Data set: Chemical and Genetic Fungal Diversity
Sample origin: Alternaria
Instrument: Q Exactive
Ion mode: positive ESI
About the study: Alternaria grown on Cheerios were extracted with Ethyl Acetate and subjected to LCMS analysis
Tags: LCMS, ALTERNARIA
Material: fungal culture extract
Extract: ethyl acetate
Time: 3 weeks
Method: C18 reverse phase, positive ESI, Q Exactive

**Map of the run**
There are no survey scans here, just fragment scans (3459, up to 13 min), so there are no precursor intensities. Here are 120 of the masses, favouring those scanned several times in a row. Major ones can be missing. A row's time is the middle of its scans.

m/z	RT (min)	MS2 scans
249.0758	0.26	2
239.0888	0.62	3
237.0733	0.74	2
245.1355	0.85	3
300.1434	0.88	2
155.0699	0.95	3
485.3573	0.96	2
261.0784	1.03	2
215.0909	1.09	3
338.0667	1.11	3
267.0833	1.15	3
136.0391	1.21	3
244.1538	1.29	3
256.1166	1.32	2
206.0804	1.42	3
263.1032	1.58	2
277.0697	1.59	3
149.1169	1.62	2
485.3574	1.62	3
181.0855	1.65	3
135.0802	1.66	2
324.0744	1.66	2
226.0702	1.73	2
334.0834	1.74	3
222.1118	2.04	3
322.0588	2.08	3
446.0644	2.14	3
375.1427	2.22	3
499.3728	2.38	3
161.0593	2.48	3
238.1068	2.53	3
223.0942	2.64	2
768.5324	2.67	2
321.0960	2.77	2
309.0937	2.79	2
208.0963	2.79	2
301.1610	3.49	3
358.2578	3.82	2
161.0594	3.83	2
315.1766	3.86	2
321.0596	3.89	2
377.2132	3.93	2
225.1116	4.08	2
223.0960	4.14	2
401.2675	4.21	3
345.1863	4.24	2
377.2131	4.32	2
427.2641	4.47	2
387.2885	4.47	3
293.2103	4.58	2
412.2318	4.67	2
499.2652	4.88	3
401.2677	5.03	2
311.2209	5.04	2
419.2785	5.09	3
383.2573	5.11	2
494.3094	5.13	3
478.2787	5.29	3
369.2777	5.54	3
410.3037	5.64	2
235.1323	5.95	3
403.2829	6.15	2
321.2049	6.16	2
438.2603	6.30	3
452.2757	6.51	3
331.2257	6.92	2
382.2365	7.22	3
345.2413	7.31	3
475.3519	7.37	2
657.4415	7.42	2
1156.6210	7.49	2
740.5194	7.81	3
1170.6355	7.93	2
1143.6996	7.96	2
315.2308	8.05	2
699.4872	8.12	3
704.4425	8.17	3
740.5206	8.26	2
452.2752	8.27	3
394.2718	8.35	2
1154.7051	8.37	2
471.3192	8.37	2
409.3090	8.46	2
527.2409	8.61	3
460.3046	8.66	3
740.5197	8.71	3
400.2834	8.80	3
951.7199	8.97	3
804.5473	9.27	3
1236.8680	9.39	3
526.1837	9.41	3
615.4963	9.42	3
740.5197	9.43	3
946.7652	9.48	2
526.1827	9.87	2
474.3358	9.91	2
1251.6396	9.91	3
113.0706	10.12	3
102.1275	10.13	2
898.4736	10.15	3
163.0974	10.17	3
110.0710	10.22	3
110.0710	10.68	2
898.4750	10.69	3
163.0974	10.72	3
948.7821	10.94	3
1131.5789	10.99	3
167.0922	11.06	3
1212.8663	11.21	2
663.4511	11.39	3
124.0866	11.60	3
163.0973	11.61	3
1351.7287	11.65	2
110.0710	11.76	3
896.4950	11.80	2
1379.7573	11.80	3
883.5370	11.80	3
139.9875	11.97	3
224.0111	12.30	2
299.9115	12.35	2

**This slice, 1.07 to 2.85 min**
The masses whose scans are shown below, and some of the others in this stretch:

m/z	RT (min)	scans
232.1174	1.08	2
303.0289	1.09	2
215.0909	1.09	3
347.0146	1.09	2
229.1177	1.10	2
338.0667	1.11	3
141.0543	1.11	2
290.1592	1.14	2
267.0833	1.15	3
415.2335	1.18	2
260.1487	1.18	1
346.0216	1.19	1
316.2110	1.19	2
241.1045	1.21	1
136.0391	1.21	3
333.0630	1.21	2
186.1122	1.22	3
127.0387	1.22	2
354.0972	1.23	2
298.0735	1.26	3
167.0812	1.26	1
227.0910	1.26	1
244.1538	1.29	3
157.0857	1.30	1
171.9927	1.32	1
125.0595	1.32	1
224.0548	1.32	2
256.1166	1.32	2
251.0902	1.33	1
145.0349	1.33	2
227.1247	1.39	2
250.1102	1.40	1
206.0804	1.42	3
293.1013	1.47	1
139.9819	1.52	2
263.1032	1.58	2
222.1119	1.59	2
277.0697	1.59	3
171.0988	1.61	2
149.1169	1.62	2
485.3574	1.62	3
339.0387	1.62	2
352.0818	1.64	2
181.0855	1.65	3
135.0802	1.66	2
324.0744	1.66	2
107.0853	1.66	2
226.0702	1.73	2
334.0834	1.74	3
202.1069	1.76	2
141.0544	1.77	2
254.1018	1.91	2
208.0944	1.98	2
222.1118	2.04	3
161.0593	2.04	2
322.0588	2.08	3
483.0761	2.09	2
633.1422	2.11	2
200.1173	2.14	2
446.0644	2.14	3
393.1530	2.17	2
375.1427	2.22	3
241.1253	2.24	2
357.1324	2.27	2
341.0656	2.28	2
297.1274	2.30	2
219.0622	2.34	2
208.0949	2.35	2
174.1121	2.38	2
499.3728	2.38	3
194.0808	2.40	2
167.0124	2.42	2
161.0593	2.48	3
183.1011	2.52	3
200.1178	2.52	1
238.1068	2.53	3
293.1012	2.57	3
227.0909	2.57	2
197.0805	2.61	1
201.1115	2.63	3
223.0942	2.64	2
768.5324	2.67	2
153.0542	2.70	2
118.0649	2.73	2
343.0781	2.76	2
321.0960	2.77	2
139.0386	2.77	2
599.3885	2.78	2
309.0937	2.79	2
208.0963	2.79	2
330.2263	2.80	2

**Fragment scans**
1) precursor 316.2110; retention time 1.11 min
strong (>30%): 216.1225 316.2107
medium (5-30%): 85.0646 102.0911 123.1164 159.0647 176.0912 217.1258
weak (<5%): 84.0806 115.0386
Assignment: Tentatively COC(=O)CCC(=O)OCCN1C(C)(C)CC(O)CC1(C)C (C16H29NO5, [M+H]+). Estimated probability 0.66.
Peak assignments:
84.0806 C5H10N+
85.0646 C5H9O+
102.0911 C5H12NO+
115.0386 C5H7O3+
123.1164 C9H15+
159.0647 C7H11O4+
176.0912 C7H14NO4+
216.1225 C10H18NO4+
316.2107 C16H30NO5+ (precursor)
Possible structures for C16H29NO5 [M+H]+ (probability):
66% COC(=O)CCC(=O)OCCN1C(C)(C)CC(O)CC1(C)C
6% C=C(CC(=O)OC)OOCCN1C(C)(C)CC(O)CC1(C)C
3% COC(=O)CCC(=O)OCCN1C(C)(C)CCC(O)C1(C)C
25% none of these

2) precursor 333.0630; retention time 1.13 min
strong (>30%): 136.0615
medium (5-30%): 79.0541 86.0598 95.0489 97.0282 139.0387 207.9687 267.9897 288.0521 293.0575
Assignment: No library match. No confident formula. Low-mass fragments fit 139.0387 C7H7O3+, 97.0282 C5H5O2+, 95.0489 C6H7O+, 86.0598 C4H8NO+, 79.0541 C6H7+.

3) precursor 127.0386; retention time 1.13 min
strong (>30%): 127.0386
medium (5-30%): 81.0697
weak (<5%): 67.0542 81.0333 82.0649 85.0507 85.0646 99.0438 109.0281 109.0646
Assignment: The ion is C6H7O3+.

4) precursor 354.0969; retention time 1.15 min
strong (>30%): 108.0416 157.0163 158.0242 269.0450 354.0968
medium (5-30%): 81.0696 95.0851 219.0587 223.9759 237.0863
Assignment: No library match. No confident formula. Low-mass fragments fit 95.0851 C7H11+, 81.0696 C6H9+.

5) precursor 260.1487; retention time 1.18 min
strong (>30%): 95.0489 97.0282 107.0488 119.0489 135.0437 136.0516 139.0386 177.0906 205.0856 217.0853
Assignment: Tentative composition C12H22NO5+. The call may need more than this one scan. Estimated probability 0.59.
Peak assignments:
95.0489 C6H7O+
97.0282 C5H5O2+
107.0488 C7H7O+
119.0489 C8H7O+
135.0437 C8H7O2+
136.0516 C8H8O2+•
139.0386 C7H7O3+
177.0906 C11H13O2+

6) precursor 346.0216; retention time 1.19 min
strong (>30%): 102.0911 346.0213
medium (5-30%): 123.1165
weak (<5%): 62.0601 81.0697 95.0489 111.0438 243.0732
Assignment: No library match. No confident formula. Low-mass fragments fit 123.1165 C9H15+, 111.0438 C6H7O2+, 102.0911 C5H12NO+, 95.0489 C6H7O+, 81.0697 C6H9+, 62.0601 C2H8NO+.

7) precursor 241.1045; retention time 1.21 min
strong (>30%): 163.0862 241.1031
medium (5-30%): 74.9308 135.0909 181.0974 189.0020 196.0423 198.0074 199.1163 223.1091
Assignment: Tentative composition C10H18NaO5+. This scan alone may not settle the call. Some main peaks are unassigned, so the spectrum may be mixed.

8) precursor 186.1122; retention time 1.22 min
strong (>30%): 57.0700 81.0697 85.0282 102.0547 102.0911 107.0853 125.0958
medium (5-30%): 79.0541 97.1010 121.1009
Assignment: Ion C9H16NO3+, likely [M+H]+ of C9H15NO3; structure open. Estimated probability 0.80.
Peak assignments:
57.0700 C4H9+
79.0541 C6H7+
81.0697 C6H9+
85.0282 C4H5O2+
97.1010 C7H13+ (loss of C2H3NO3)
102.0547 C4H8NO2+ (loss of C5H8O)
102.0911 C5H12NO+ (loss of C4H4O2)
107.0853 C8H11+ (loss of CH5NO3)
125.0958 C8H13O+ (loss of CH3NO2)
Possible structures for C9H15NO3 [M+H]+ (probability):
7% CC(=O)CC(=O)NC(=O)CC(C)C (in silico)
6% 2-methyl-N-(3-oxobutanoyl)butanamide, CCC(C)C(=O)NC(=O)CC(C)=O
4% N-(3-oxobutanoyl)pentanamide, CCCCC(=O)NC(=O)CC(C)=O
83% none of these

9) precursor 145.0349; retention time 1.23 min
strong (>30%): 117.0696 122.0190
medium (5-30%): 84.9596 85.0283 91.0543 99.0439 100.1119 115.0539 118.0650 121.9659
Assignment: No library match. No confident formula. Low-mass fragments fit 99.0439 C5H7O2+, 85.0283 C4H5O2+.

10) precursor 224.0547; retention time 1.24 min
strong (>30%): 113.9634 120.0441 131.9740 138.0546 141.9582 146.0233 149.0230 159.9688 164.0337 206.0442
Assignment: Tentatively 2-(2-carboxyacetamido)benzoic acid, O=C(O)CC(=O)Nc1ccccc1C(=O)O (C10H9NO5, [M+H]+). Estimated probability 0.53.
Peak assignments:
120.0441 C7H6NO+
138.0546 C7H8NO2+ (loss of C3H2O3)
149.0230 C8H5O3+ (loss of C2H5NO2)
164.0337 C8H6NO3+ (loss of C2H4O2)
206.0442 C10H8NO4+ (loss of H2O)
Possible structures for C10H9NO5 [M+H]+ (probability):
53% 2-(2-carboxyacetamido)benzoic acid, O=C(O)CC(=O)Nc1ccccc1C(=O)O
47% none of these

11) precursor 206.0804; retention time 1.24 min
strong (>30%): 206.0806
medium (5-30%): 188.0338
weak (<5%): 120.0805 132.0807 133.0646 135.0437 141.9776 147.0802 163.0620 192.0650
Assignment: The ion is C11H12NO3+. Estimated probability 0.99.
Peak assignments:
120.0805 C8H10N+ (loss of C3H2O3)
132.0807 C9H10N+ (loss of C2H2O3)
133.0646 C9H9O+ (loss of C2H3NO2)
135.0437 C8H7O2+ (loss of C3H5NO)
147.0802 C10H11O+ (loss of CHNO2)
163.0620 C9H9NO2+•
192.0650 C10H10NO3+ (loss of CH2)
206.0806 C11H12NO3+ (precursor)

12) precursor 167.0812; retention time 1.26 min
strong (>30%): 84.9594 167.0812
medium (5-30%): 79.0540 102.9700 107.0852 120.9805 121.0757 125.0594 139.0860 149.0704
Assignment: Ion C8H11N2O2+, likely [M+H]+ of C8H10N2O2; structure open.

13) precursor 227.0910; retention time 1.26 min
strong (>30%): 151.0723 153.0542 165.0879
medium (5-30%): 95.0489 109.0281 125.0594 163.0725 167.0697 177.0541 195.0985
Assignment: Ion C11H15O5+, likely [M+H]+ of C11H14O5; structure open. Some main peaks are unassigned, so the spectrum may be mixed.

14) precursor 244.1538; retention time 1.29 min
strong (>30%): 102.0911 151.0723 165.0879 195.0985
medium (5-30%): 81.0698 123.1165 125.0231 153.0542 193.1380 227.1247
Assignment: The ion is C12H22NO4+. This scan alone may not settle the call. Some main peaks are unassigned, so the spectrum may be mixed.

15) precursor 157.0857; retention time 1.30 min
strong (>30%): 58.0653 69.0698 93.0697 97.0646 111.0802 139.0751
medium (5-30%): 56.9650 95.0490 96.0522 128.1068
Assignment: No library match. No confident formula. Neutral losses: H2O to 139.0751, CH2O2 to 111.0802, C2H4O2 to 97.0646, CH2O2 + H2O to 93.0697. Low-mass fragments fit 139.0751 C8H11O2+, 111.0802 C7H11O+, 97.0646 C6H9O+, 95.0490 C6H7O+, 93.0697 C7H9+, 69.0698 C5H9+.

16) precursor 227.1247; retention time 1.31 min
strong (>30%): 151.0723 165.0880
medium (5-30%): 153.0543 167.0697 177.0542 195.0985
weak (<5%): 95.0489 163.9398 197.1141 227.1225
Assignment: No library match. No confident formula. Neutral losses: CH4O to 195.0985. Low-mass fragments fit 153.0543 C8H9O3+.

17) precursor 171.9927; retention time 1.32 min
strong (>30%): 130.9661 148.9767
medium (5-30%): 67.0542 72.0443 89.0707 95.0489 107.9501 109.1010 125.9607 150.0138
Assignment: Likely inorganic or metal-containing ion. Estimated probability 0.80.

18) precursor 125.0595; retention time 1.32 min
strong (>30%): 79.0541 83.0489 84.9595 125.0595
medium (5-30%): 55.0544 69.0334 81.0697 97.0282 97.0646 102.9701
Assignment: Ion C7H9O2+, likely [M+H]+ of C7H8O2; structure open. Estimated probability 0.77.
Peak assignments:
55.0544 C4H7+ (loss of C3H2O2)
69.0334 C4H5O+ (loss of C3H4O)
79.0541 C6H7+ (loss of CH2O2)
81.0697 C6H9+ (loss of CO2)
83.0489 C5H7O+ (loss of C2H2O)
97.0282 C5H5O2+ (loss of C2H4)
97.0646 C6H9O+ (loss of CO)
125.0595 C7H9O2+ (precursor)
Possible structures for C7H8O2 [M+H]+ (probability):
5% Methylhydroquinone, Cc1cc(O)ccc1O
4% Gastrodigenin, OCc1ccc(O)cc1
4% 3-hydroxybenzyl alcohol, OCc1cccc(O)c1
87% none of these

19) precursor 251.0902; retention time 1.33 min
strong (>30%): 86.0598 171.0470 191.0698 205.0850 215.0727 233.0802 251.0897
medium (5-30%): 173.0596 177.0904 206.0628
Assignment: The ion is C13H15O5+. This scan alone may not settle the call. Estimated probability 0.92.
Peak assignments:
173.0596 C11H9O2+ (loss of C2H6O3)
177.0904 C11H13O2+ (loss of C2H2O3)
191.0698 C11H11O3+ (loss of C2H4O2)
205.0850 C12H13O3+ (loss of CH2O2)
233.0802 C13H13O4+ (loss of H2O)
251.0897 C13H15O5+ (precursor)

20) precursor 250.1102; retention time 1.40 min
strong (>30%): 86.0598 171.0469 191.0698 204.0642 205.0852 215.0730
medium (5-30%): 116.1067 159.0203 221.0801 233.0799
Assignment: The ion is C10H20NO4S+. Estimated probability 0.93.
Peak assignments:
171.0469 C8H11O2S+
215.0730 C10H15O3S+ (loss of H2O + NH3)

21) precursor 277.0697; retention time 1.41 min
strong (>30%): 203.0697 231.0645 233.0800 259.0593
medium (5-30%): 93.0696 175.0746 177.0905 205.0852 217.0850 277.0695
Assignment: Ion C14H13O6+, likely [M+H]+ of C14H12O6; structure open. Estimated probability 0.95.
Peak assignments:
93.0696 C7H9+
175.0746 C11H11O2+
177.0905 C11H13O2+ (loss of C3O4)
203.0697 C12H11O3+ (loss of C2H2O3)
205.0852 C12H13O3+ (loss of C2O3)
231.0645 C13H11O4+ (loss of CH2O2)
233.0800 C13H13O4+ (loss of CO2)
259.0593 C14H11O5+ (loss of H2O)
277.0695 C14H13O6+ (precursor)

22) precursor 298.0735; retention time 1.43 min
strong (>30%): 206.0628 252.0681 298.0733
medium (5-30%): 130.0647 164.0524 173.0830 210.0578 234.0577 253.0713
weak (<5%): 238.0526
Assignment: Ion C13H16NO5S+, likely [M+H]+ of C13H15NO5S; structure open. Estimated probability 0.91.
Peak assignments:
130.0647 C9H8N+
164.0524 C9H10NS+
206.0628 C11H12NOS+ (loss of C2H4O4)
210.0578 C10H12NO2S+ (loss of C3H4O3)
234.0577 C12H12NO2S+ (loss of CH2O2 + H2O)
238.0526 C11H12NO3S+ (loss of C2H4O2)
252.0681 C12H14NO3S+ (loss of CH2O2)
298.0733 C13H16NO5S+ (precursor)

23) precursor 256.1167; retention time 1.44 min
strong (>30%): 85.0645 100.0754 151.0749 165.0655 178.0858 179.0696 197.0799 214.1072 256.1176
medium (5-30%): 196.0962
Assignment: Tentative composition C12H18NO5+. Estimated probability 0.76.
Peak assignments:
85.0645 C5H9O+
100.0754 C5H10NO+
151.0749 C9H11O2+
178.0858 C10H12NO2+ (loss of C2H6O3)
179.0696 C10H11O3+ (loss of C2H7NO2)
196.0962 C10H14NO3+ (loss of C2H4O2)
197.0799 C10H13O4+ (loss of C2H5NO)
214.1072 C10H16NO4+ (loss of C2H2O)
256.1176 C12H18NO5+ (precursor)

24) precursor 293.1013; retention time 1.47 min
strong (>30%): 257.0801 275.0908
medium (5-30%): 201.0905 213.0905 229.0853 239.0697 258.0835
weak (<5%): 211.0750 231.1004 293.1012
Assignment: [M+H]+ of Altenuene (C15H16O6); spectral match. COc1cc(O)c2c(c1)C1=CC(O)C(O)CC1(C)OC2=O.
Peak assignments:
201.0905 C13H13O2+ (loss of C2H4O4)
211.0750 C14H11O2+
213.0905 C14H13O2+ (loss of CH4O4)
229.0853 C14H13O3+ (loss of CH2O2 + H2O)
231.1004 C14H15O3+ (loss of CH2O3)
239.0697 C15H11O3+ (loss of 3 H2O)
257.0801 C15H13O4+ (loss of 2 H2O)
275.0908 C15H15O5+ (loss of H2O)
293.1012 C15H17O6+ (precursor)

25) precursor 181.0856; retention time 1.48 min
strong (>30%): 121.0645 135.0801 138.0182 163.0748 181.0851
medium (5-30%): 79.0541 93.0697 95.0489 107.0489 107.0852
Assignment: The ion is C10H13O3+. Estimated probability 1.00.
Peak assignments:
79.0541 C6H7+
93.0697 C7H9+ (loss of C3H4O3)
95.0489 C6H7O+ (loss of C4H6O2)
107.0489 C7H7O+ (loss of C3H6O2)
107.0852 C8H11+ (loss of C2H2O3)
121.0645 C8H9O+ (loss of C2H4O2)
135.0801 C9H11O+ (loss of CH2O2)
163.0748 C10H11O2+ (loss of H2O)
181.0851 C10H13O3+ (precursor)

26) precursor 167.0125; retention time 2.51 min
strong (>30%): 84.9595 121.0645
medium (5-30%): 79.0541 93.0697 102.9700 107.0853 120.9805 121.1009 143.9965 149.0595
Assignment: Likely inorganic or metal-containing ion. This scan alone may not settle the call. Estimated probability 0.78.

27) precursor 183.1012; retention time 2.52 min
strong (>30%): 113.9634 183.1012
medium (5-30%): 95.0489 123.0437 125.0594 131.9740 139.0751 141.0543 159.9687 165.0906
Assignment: Ion C10H15O3+, likely [M+H]+ of C10H14O3; structure open. Estimated probability 0.86.
Peak assignments:
95.0489 C6H7O+ (loss of C4H8O2)
123.0437 C7H7O2+ (loss of C3H8O)
125.0594 C7H9O2+ (loss of C3H6O)
139.0751 C8H11O2+ (loss of C2H4O)
141.0543 C7H9O3+ (loss of C3H6)
165.0906 C10H13O2+ (loss of H2O)
183.1012 C10H15O3+ (precursor)

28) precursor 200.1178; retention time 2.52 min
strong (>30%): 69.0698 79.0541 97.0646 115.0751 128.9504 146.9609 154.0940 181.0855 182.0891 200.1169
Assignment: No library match. No confident formula. Low-mass fragments fit 79.0541 C6H7+.

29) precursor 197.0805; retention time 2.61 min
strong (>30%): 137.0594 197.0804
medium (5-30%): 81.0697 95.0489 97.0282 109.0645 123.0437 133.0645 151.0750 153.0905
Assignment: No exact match. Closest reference: Terrein, CC=CC1=CC(=O)C(O)C1O ([M+H]+ 155.0703), shifted by +42.0106 (+C2H2O). Ion C10H13O4+, neutral C10H12O4. The link is tentative.
Peak assignments:
81.0697 C6H9+
95.0489 C6H7O+
109.0645 C7H9O+ (loss of C3H4O3)
133.0645 C9H9O+ (loss of CH2O2 + H2O)
137.0594 C8H9O2+ (loss of C2H4O2)
151.0750 C9H11O2+ (loss of CH2O2)
197.0804 C10H13O4+ (precursor)

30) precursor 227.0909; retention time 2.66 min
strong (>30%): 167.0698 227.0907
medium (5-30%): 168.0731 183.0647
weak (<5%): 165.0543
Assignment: Ion C11H15O5+, likely [M+H]+ of C11H14O5; structure open. Estimated probability 0.91.
Peak assignments:
167.0698 C9H11O3+ (loss of C2H4O2)
183.0647 C9H11O4+ (loss of C2H4O)
227.0907 C11H15O5+ (precursor)

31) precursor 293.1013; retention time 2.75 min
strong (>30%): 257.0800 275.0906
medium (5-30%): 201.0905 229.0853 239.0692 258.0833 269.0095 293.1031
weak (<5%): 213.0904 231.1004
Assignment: Level 2: Altenuene | C15H16O6 | [M+H]+ | c12cc(OC)cc(O)c1C(=O)OC1(C)CC(O)C(O)C=C21.
Peak assignments:
201.0905 C13H13O2+ (loss of C2H4O4)
213.0904 C14H13O2+ (loss of CH4O4)
229.0853 C14H13O3+ (loss of CH2O2 + H2O)
231.1004 C14H15O3+ (loss of CH2O3)
239.0692 C15H11O3+ (loss of 3 H2O)
257.0800 C15H13O4+ (loss of 2 H2O)
275.0906 C15H15O5+ (loss of H2O)
293.1031 C15H17O6+ (precursor)

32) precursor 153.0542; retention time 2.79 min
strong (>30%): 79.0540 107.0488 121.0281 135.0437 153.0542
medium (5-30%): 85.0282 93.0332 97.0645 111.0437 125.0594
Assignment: The ion is C8H9O3+. Estimated probability 1.00.
Peak assignments:
79.0540 C6H7+ (loss of C2H2O3)
85.0282 C4H5O2+ (loss of C4H4O)
93.0332 C6H5O+ (loss of C2H4O2)
97.0645 C6H9O+ (loss of C2O2)
107.0488 C7H7O+ (loss of CH2O2)
111.0437 C6H7O2+ (loss of C2H2O)
121.0281 C7H5O2+ (loss of CH4O)
125.0594 C7H9O2+ (loss of CO)
135.0437 C8H7O2+ (loss of H2O)
153.0542 C8H9O3+ (precursor)

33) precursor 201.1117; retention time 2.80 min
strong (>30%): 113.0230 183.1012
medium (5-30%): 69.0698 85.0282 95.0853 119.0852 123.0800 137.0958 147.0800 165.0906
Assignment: The ion is C10H17O4+. Estimated probability 1.00.
Peak assignments:
69.0698 C5H9+
85.0282 C4H5O2+
95.0853 C7H11+
113.0230 C5H5O3+ (loss of C5H12O)
119.0852 C9H11+
123.0800 C8H11O+ (loss of C2H6O3)
137.0958 C9H13O+ (loss of CH2O2 + H2O)
147.0800 C10H11O+ (loss of 3 H2O)
165.0906 C10H13O2+ (loss of 2 H2O)
183.1012 C10H15O3+ (loss of H2O)

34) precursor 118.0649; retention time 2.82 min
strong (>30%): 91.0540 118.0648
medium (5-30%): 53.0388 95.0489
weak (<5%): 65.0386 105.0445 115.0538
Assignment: The ion is C8H8N+. Estimated probability 1.00.
Peak assignments:
53.0388 C4H5+ (loss of C4H3N)
91.0540 C7H7+ (loss of HCN)
118.0648 C8H8N+ (precursor)

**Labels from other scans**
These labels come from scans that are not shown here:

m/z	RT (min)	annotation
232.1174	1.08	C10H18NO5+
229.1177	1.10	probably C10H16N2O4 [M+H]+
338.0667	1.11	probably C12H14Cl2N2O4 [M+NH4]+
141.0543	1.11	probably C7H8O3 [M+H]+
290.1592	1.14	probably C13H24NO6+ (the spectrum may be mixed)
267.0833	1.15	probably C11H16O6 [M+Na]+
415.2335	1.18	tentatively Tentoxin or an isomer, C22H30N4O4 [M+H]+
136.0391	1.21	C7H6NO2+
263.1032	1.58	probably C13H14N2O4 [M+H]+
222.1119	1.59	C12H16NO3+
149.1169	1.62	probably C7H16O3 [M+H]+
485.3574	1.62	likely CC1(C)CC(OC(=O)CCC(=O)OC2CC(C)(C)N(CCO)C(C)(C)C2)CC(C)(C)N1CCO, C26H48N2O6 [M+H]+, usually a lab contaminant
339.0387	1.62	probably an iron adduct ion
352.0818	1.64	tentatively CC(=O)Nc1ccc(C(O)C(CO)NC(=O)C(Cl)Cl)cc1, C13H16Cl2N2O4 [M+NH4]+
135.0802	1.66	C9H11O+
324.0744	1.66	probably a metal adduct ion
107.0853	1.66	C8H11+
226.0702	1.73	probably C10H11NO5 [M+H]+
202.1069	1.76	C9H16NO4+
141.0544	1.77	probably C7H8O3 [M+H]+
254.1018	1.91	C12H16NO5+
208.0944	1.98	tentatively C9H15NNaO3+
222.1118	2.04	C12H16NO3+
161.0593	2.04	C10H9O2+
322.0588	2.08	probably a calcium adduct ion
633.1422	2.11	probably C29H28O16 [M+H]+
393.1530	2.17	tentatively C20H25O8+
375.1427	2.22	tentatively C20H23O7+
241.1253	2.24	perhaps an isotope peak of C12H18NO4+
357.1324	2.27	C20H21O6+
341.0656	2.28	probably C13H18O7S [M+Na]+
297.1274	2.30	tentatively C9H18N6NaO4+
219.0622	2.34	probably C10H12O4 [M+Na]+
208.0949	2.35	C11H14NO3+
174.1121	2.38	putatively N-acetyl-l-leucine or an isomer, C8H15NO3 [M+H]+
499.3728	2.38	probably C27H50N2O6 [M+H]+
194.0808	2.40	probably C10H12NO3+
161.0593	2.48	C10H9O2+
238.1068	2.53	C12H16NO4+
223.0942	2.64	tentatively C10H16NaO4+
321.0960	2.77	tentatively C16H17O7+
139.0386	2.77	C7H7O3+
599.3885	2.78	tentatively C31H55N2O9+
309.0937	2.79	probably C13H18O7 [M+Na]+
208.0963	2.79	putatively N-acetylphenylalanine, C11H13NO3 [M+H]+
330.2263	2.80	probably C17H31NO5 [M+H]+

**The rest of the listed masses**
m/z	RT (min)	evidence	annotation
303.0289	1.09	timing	probably [M+H-H2O]+ of the molecule that gives 338.0667 (C12H14Cl2N2O4)
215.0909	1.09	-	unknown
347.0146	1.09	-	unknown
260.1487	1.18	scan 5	tentatively C12H22NO5+
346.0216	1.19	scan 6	unknown
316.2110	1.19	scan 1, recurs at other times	tentatively COC(=O)CCC(=O)OCCN1C(C)(C)CC(O)CC1(C)C, C16H29NO5 [M+H]+, usually a lab contaminant (perhaps background, or a peak's tail)
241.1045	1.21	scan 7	tentatively C10H18NaO5+ (the spectrum may be mixed)
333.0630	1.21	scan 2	unknown
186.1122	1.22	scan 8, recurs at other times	probably C9H15NO3 [M+H]+ (perhaps background, or a peak's tail)
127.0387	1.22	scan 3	probably C6H7O3+
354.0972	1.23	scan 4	unknown
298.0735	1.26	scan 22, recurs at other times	probably C13H15NO5S [M+H]+ (perhaps background, or a peak's tail)
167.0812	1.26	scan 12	probably C8H10N2O2 [M+H]+
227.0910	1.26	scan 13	probably C11H14O5 [M+H]+ (the spectrum may be mixed)
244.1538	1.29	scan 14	probably C12H22NO4+ (the spectrum may be mixed)
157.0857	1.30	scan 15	unknown
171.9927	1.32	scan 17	probably an inorganic or metal-containing ion
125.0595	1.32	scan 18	probably C7H8O2 [M+H]+
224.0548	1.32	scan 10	tentatively 2-(2-carboxyacetamido)benzoic acid, C10H9NO5 [M+H]+
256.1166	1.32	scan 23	tentatively C12H18NO5+
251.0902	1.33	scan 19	probably C13H15O5+
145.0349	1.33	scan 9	unknown
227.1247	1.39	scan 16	unknown
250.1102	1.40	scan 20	C10H20NO4S+
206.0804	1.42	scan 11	C11H12NO3+
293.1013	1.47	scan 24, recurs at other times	putatively Altenuene, C15H16O6 [M+H]+ (perhaps background, or a peak's tail)
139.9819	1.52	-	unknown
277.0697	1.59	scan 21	probably C14H12O6 [M+H]+
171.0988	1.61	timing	probably [M+Na]+ of the molecule that gives 149.1169 (C7H16O3)
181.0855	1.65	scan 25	C10H13O3+
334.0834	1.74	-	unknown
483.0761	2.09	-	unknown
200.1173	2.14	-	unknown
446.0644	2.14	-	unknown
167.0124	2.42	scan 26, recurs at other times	probably an inorganic or metal-containing ion (perhaps background, or a peak's tail)
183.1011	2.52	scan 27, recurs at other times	probably C10H14O3 [M+H]+ (perhaps background, or a peak's tail)
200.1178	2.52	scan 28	unknown
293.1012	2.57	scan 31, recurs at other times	putatively Altenuene, C15H16O6 [M+H]+ (perhaps background, or a peak's tail)
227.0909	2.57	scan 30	probably C11H14O5 [M+H]+
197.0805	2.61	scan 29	probably C10H12O4 [M+H]+
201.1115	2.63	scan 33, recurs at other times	C10H17O4+ (perhaps background, or a peak's tail)
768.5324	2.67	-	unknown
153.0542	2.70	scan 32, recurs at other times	C8H9O3+ (perhaps background, or a peak's tail)
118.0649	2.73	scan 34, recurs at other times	C8H8N+ (perhaps background, or a peak's tail)
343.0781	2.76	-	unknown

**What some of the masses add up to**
- At 1.11 min, 2 masses probably come from one molecule, C12H14Cl2N2O4: 338.0667 [M+NH4]+ and 303.0289 [M+H-H2O]+.
- At 1.62 min, 2 masses probably come from one molecule, C7H16O3: 149.1169 [M+H]+ and 171.0988 [M+Na]+.